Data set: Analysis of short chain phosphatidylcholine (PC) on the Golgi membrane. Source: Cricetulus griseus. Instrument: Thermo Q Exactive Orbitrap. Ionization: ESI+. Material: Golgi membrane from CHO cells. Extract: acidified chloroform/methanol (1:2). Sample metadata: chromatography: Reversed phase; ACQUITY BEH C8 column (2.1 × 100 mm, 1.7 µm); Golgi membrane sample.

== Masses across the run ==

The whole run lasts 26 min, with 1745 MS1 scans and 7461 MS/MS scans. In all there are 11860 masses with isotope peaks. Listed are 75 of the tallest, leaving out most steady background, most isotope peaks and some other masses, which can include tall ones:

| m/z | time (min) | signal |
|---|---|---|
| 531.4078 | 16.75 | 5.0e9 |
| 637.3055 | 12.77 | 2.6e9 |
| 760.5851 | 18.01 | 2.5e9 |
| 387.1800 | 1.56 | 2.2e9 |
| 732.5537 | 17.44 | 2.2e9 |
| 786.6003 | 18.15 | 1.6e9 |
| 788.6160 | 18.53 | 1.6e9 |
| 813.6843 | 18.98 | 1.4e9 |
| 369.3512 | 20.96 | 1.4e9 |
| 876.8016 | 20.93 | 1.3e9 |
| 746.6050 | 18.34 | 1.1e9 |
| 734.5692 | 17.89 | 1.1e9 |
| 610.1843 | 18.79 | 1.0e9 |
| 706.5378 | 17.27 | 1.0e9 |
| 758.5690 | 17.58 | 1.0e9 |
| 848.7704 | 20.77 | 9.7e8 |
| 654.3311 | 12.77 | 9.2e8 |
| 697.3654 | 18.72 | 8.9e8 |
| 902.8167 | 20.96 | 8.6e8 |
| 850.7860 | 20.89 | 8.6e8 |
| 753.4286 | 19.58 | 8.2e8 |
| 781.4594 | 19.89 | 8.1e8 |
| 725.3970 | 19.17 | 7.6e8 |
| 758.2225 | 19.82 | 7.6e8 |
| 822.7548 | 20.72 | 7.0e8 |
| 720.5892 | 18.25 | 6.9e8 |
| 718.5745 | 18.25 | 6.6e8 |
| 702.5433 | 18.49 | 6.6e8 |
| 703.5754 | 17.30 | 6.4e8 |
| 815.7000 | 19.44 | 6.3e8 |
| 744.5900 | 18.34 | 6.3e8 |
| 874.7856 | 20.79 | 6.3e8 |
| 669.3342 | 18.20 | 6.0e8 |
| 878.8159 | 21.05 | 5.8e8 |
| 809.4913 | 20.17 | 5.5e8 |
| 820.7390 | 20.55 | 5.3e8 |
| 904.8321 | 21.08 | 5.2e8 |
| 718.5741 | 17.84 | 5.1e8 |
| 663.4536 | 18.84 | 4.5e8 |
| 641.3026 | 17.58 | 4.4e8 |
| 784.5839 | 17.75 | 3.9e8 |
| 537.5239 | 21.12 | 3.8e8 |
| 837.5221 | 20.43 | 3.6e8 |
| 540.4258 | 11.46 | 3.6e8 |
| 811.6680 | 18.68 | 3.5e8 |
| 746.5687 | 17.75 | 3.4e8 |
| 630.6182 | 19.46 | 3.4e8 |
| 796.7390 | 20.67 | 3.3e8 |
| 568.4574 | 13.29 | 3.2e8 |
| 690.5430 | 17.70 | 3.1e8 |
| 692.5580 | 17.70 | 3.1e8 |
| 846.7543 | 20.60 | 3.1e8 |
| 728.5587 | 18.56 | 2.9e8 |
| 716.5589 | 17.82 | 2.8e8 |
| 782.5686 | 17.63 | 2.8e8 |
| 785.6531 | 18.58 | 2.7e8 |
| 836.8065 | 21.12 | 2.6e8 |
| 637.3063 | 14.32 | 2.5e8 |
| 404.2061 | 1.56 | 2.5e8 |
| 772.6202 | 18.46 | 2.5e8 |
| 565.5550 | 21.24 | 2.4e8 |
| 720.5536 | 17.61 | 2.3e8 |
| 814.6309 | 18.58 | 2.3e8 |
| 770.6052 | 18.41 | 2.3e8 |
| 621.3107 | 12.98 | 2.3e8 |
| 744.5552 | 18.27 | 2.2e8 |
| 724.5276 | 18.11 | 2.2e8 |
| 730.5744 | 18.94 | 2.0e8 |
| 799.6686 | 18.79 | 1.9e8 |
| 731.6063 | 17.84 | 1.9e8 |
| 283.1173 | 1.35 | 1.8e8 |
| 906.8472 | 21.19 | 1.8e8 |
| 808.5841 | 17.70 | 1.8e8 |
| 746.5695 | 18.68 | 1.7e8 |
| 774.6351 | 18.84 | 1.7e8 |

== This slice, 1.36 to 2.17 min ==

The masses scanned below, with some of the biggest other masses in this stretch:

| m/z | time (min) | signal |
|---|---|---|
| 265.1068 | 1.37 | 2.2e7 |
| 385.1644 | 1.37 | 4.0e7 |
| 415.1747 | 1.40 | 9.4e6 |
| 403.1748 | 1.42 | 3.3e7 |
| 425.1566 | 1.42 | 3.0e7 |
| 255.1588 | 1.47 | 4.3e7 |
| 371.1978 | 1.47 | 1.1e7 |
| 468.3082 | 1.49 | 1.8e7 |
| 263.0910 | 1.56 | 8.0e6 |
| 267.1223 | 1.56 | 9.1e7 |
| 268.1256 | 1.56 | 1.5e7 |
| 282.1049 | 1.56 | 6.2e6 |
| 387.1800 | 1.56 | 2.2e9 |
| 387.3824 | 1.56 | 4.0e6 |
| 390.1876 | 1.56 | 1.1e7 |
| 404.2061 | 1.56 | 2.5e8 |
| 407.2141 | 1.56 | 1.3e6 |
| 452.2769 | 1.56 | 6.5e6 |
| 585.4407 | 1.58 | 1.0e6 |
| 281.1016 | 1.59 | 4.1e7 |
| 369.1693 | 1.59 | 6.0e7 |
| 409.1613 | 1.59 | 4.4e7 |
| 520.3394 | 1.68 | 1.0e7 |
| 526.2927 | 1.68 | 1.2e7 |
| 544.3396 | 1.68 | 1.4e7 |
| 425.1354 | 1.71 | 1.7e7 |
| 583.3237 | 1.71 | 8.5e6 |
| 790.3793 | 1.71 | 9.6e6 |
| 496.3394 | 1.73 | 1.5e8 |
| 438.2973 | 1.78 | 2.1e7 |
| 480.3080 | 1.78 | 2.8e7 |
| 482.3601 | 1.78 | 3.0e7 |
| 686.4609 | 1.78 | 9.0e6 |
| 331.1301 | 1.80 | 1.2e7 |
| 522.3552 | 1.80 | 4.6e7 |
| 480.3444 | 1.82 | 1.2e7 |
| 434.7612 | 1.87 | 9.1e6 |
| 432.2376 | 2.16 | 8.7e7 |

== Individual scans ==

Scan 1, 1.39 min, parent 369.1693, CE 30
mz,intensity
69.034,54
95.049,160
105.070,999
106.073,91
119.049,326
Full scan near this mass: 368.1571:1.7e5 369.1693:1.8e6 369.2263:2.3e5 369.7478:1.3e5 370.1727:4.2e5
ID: The ion is C22H25O5+. Estimated probability 0.94.
Peaks: 119.049 C8H7O+; 105.070 C8H9+; 95.049 C6H7O+; 69.034 C4H5O+

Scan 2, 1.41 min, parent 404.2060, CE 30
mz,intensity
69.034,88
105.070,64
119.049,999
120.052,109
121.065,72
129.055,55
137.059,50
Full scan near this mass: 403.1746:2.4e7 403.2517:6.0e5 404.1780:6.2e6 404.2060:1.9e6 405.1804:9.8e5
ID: Likely formula C22H26O6 ([M+NH4]+, ion C22H30NO6+). Estimated probability 0.95.
Ranked candidates for C22H26O6 [M+NH4]+: 44% Cc1ccc(C2OC3COC(c4ccc(C)cc4)OC3C(C(O)CO)O2)cc1; 7% Cc1ccc(C2OCC(C(O)C(O)C3COC(c4ccc(C)cc4)O3)O2)cc1; 4% Cc1ccc(C2OCC(C3OC(c4ccc(C)cc4)OC3C(O)CO)O2)cc1; 3% Cc1cccc(C2OC3COC(c4cccc(C)c4)OC3C(C(O)CO)O2)c1; 42% other
Peaks: 137.059 C8H9O2+; 129.055 C6H9O3+; 121.065 C8H9O+; 119.049 C8H7O+; 105.070 C8H9+; 69.034 C4H5O+

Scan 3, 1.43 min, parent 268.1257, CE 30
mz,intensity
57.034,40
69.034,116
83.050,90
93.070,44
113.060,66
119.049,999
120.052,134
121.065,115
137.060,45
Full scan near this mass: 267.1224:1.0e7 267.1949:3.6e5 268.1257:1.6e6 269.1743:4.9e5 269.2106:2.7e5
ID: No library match. No formula scored well. Low-mass fragments fit 113.060 C6H9O2+, 83.050 C5H7O+, 69.034 C4H5O+.

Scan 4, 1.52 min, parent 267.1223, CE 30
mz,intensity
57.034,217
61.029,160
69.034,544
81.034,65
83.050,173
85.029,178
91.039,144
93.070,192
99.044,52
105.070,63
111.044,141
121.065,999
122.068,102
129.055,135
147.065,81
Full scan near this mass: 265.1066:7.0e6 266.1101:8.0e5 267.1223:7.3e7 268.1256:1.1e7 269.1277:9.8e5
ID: The ion is C14H19O5+. Estimated probability 1.00.
Ranked candidates for C14H20O6 [M+H-H2O]+: 6% Cc1ccc(C2OC(CO)C(O)C(C(O)CO)O2)cc1; 6% Cc1ccc(C2OCC(O)C(C(O)C(O)CO)O2)cc1; 88% other
Peaks: 147.065 C6H11O4+; 129.055 C6H9O3+; 121.065 C8H9O+; 111.044 C6H7O2+; 105.070 C8H9+; 99.044 C5H7O2+; 93.070 C7H9+; 91.039 C3H7O3+; 85.029 C4H5O2+; 83.050 C5H7O+; 81.034 C5H5O+; 69.034 C4H5O+; 61.029 C2H5O2+; 57.034 C3H5O+

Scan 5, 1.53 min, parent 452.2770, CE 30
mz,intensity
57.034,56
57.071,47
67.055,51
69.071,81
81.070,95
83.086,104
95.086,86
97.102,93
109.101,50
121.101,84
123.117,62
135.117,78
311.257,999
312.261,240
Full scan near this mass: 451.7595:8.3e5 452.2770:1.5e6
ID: Fragments are those of a lysophosphatidylethanolamine. Mass fits LPE 16:1, C21H42NO7P, as [M+H]+.
Peaks: 135.117 C10H15+; 121.101 C9H13+; 109.101 C8H13+; 97.102 C7H13+; 95.086 C7H11+; 83.086 C6H11+; 81.070 C6H9+; 69.071 C5H9+; 67.055 C5H7+; 57.071 C4H9+; 57.034 C3H5O+

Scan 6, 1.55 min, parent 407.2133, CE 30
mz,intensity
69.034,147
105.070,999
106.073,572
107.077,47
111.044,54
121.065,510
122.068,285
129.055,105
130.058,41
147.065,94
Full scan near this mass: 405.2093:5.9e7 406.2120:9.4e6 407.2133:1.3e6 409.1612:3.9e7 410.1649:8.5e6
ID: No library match. Formula candidates: C16H31N4O8+, score 0.15. Low-mass fragments fit 129.055 C6H9O3+, 121.065 C8H9O+, 111.044 C6H7O2+, 105.070 C8H9+, 69.034 C4H5O+.

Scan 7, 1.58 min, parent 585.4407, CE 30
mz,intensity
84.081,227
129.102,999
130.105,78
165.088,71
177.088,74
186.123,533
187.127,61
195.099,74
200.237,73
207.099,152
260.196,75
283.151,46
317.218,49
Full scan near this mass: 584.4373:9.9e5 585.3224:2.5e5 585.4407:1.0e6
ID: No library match. No formula scored well. Low-mass fragments fit 129.102 C6H13N2O+, 84.081 C5H10N+.

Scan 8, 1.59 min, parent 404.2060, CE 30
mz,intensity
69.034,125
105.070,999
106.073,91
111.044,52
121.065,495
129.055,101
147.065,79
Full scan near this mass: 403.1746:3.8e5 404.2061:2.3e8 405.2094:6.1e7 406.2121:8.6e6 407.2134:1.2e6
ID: Likely formula C22H26O6 ([M+NH4]+, ion C22H30NO6+). Estimated probability 0.98.
Ranked candidates for C22H26O6 [M+NH4]+: 47% Cc1ccc(C2OC3COC(c4ccc(C)cc4)OC3C(C(O)CO)O2)cc1; 9% Cc1ccc(C2OCC(C(O)C(O)C3COC(c4ccc(C)cc4)O3)O2)cc1; 4% Cc1ccccc1C1OC2COC(c3ccccc3C)OC2C(C(O)CO)O1; 3% Cc1ccc(C2OCC(C3OC(c4ccc(C)cc4)OC3C(O)CO)O2)cc1; 37% other
Peaks: 147.065 C6H11O4+; 129.055 C6H9O3+; 121.065 C8H9O+; 111.044 C6H7O2+; 105.070 C8H9+; 69.034 C4H5O+

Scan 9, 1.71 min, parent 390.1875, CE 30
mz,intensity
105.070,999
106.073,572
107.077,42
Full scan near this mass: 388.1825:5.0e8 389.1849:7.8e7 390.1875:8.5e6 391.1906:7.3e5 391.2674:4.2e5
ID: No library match. Formula candidates: C16H28N3O8+, score 0.09. Low-mass fragments fit 105.070 C8H9+.

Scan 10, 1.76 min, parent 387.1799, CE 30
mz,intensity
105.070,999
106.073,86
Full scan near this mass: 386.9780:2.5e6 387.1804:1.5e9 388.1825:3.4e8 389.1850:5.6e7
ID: This mass peaks at the same time as that of scan 2, and the two masses fit one molecule, C22H26O6, as [M+NH4]+ there and [M+H]+ here. [M+H]+ of C22H26O6; a weak lead is Cc1ccc(C2OC3COC(c4ccc(C)cc4)OC3C(C(O)CO)O2)cc1 or something close to it. Estimated probability 0.52.
Ranked candidates for C22H26O6 [M+H]+: 36% Cc1ccc(C2OC3COC(c4ccc(C)cc4)OC3C(C(O)CO)O2)cc1; 5% Cc1ccc(C2OCC(C3OC(c4ccc(C)cc4)OC3C(O)CO)O2)cc1; 4% Cc1ccc(C2OCC(C(O)C(O)C3COC(c4ccc(C)cc4)O3)O2)cc1; 55% other
Peaks: 105.070 C8H9+

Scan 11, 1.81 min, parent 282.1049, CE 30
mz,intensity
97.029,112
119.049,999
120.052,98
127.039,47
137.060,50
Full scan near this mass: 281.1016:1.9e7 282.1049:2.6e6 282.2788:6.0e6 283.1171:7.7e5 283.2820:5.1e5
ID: The ion is C14H17O6+. The selected precursor is its M+1 isotope peak. Estimated probability 0.93. The spectrum may be mixed.

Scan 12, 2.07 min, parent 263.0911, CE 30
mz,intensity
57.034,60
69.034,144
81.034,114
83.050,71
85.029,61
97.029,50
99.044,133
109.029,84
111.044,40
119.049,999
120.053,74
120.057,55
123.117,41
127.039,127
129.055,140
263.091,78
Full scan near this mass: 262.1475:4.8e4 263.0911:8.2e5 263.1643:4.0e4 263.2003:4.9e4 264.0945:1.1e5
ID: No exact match. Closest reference: 4,6-O-Benzylidene-D-glucopyranose, OC1OC2COC(c3ccccc3)OC2C(O)C1O ([M+H-H2O]+ 251.0914), shifted by +12.0000 (+C). (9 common, 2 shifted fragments) That gives C14H15O5+. The formula is firmer than the structure.
Peaks: 263.091 C14H15O5+ (precursor); 129.055 C6H9O3+; 127.039 C6H7O3+; 119.049 C8H7O+; 111.044 C6H7O2+; 109.029 C6H5O2+; 99.044 C5H7O2+; 97.029 C5H5O2+; 85.029 C4H5O2+; 83.050 C5H7O+; 81.034 C5H5O+; 69.034 C4H5O+; 57.034 C3H5O+

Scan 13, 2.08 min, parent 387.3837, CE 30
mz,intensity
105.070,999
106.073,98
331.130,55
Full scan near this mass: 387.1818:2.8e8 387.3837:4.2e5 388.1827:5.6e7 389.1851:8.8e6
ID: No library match. Formula candidates: C24H51O3+, score 0.71. The first would be C24H50O3 as [M+H]+. Low-mass fragments fit 105.070 C8H9+. The spectrum may be mixed.

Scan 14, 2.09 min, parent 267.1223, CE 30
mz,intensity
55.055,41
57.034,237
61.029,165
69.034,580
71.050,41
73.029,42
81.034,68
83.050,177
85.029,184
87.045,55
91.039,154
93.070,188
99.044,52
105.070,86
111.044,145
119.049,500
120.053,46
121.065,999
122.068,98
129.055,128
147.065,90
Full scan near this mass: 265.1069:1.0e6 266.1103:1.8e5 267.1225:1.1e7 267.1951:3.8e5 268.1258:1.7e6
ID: The ion is C14H19O5+. Estimated probability 1.00.
Ranked candidates for C14H20O6 [M+H-H2O]+: 6% Cc1ccc(C2OC(CO)C(O)C(C(O)CO)O2)cc1; 6% Cc1ccc(C2OCC(O)C(C(O)C(O)CO)O2)cc1; 88% other
Peaks: 147.065 C6H11O4+; 129.055 C6H9O3+; 121.065 C8H9O+; 119.049 C8H7O+; 111.044 C6H7O2+; 105.070 C8H9+; 99.044 C5H7O2+; 93.070 C7H9+; 91.039 C3H7O3+; 87.045 C4H7O2+; 85.029 C4H5O2+; 83.050 C5H7O+; 81.034 C5H5O+; 73.029 C3H5O2+; 71.050 C4H7O+; 69.034 C4H5O+; 61.029 C2H5O2+; 57.034 C3H5O+; 55.055 C4H7+

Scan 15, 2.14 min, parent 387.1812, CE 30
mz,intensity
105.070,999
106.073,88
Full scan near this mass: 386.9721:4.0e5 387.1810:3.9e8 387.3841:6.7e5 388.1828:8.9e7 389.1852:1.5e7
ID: This mass peaks at the same time as that of scan 2, and together they fit one molecule, C22H26O6, as [M+NH4]+ there and [M+H]+ here. [M+H]+ of C22H26O6; a weak lead is Cc1ccc(C2OC3COC(c4ccc(C)cc4)OC3C(C(O)CO)O2)cc1 or something close to it. Estimated probability 0.52.
Ranked candidates for C22H26O6 [M+H]+: 36% Cc1ccc(C2OC3COC(c4ccc(C)cc4)OC3C(C(O)CO)O2)cc1; 5% Cc1ccc(C2OCC(C3OC(c4ccc(C)cc4)OC3C(O)CO)O2)cc1; 4% Cc1ccc(C2OCC(C(O)C(O)C3COC(c4ccc(C)cc4)O3)O2)cc1; 55% other
Peaks: 105.070 C8H9+

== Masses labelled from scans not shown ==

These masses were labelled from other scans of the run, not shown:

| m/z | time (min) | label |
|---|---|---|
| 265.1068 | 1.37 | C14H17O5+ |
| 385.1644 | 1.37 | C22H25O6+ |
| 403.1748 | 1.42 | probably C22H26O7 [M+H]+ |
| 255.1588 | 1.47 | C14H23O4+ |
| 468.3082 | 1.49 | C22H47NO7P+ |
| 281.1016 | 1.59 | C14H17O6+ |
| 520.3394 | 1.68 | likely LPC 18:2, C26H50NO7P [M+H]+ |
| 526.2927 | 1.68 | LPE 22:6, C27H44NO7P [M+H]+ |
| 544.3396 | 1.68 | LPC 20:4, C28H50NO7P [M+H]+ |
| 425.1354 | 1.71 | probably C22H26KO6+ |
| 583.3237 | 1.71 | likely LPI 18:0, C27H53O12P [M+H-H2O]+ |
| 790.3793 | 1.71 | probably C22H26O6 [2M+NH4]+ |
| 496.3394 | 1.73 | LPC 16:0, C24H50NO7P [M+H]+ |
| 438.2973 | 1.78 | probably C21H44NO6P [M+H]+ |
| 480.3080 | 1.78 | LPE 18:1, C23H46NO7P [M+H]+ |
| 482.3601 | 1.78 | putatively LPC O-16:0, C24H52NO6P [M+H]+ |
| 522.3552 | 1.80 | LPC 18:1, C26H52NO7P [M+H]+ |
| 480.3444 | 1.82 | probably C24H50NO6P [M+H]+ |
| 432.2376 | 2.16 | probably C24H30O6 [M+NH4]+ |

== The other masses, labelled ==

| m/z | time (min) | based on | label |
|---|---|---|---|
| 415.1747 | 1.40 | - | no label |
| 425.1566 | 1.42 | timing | probably [M+Na]+ of the molecule that gives 403.1748 (C22H26O7) |
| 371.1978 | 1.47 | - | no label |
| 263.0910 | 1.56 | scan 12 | C14H15O5+ |
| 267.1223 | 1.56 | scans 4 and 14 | C14H19O5+ |
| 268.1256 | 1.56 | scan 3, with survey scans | probably an isotope peak of 267.1223 |
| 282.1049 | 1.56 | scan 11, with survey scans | probably an isotope peak of 281.1016 |
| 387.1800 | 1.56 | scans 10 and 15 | tentatively Cc1ccc(C2OC3COC(c4ccc(C)cc4)OC3C(C(O)CO)O2)cc1 or an isomer, C22H26O6 [M+H]+ |
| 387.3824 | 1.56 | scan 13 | no label |
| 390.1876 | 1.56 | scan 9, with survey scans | probably an isotope peak of 387.1800 |
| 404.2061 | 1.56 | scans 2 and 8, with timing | probably [M+NH4]+ of the molecule that gives 387.1800 (C22H26O6) |
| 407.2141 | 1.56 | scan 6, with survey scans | probably an isotope peak of 404.2061 |
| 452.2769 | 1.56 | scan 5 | LPE 16:1, C21H42NO7P [M+H]+ |
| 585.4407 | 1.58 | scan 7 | no label |
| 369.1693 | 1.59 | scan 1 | C22H25O5+ |
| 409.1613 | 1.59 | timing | probably [M+Na]+ of the molecule that gives 387.1800 (C22H26O6) |
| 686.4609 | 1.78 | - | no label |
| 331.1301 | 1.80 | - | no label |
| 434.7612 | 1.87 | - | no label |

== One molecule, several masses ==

- At 1.42 min, 2 masses probably come from one molecule, C22H26O7: 403.1748 [M+H]+ and 425.1566 [M+Na]+.
- At 1.56 min, 3 masses probably come from one molecule, tentatively Cc1ccc(C2OC3COC(c4ccc(C)cc4)OC3C(C(O)CO)O2)cc1 or an isomer (C22H26O6): 387.1800 [M+H]+, 409.1613 [M+Na]+ and 404.2061 [M+NH4]+.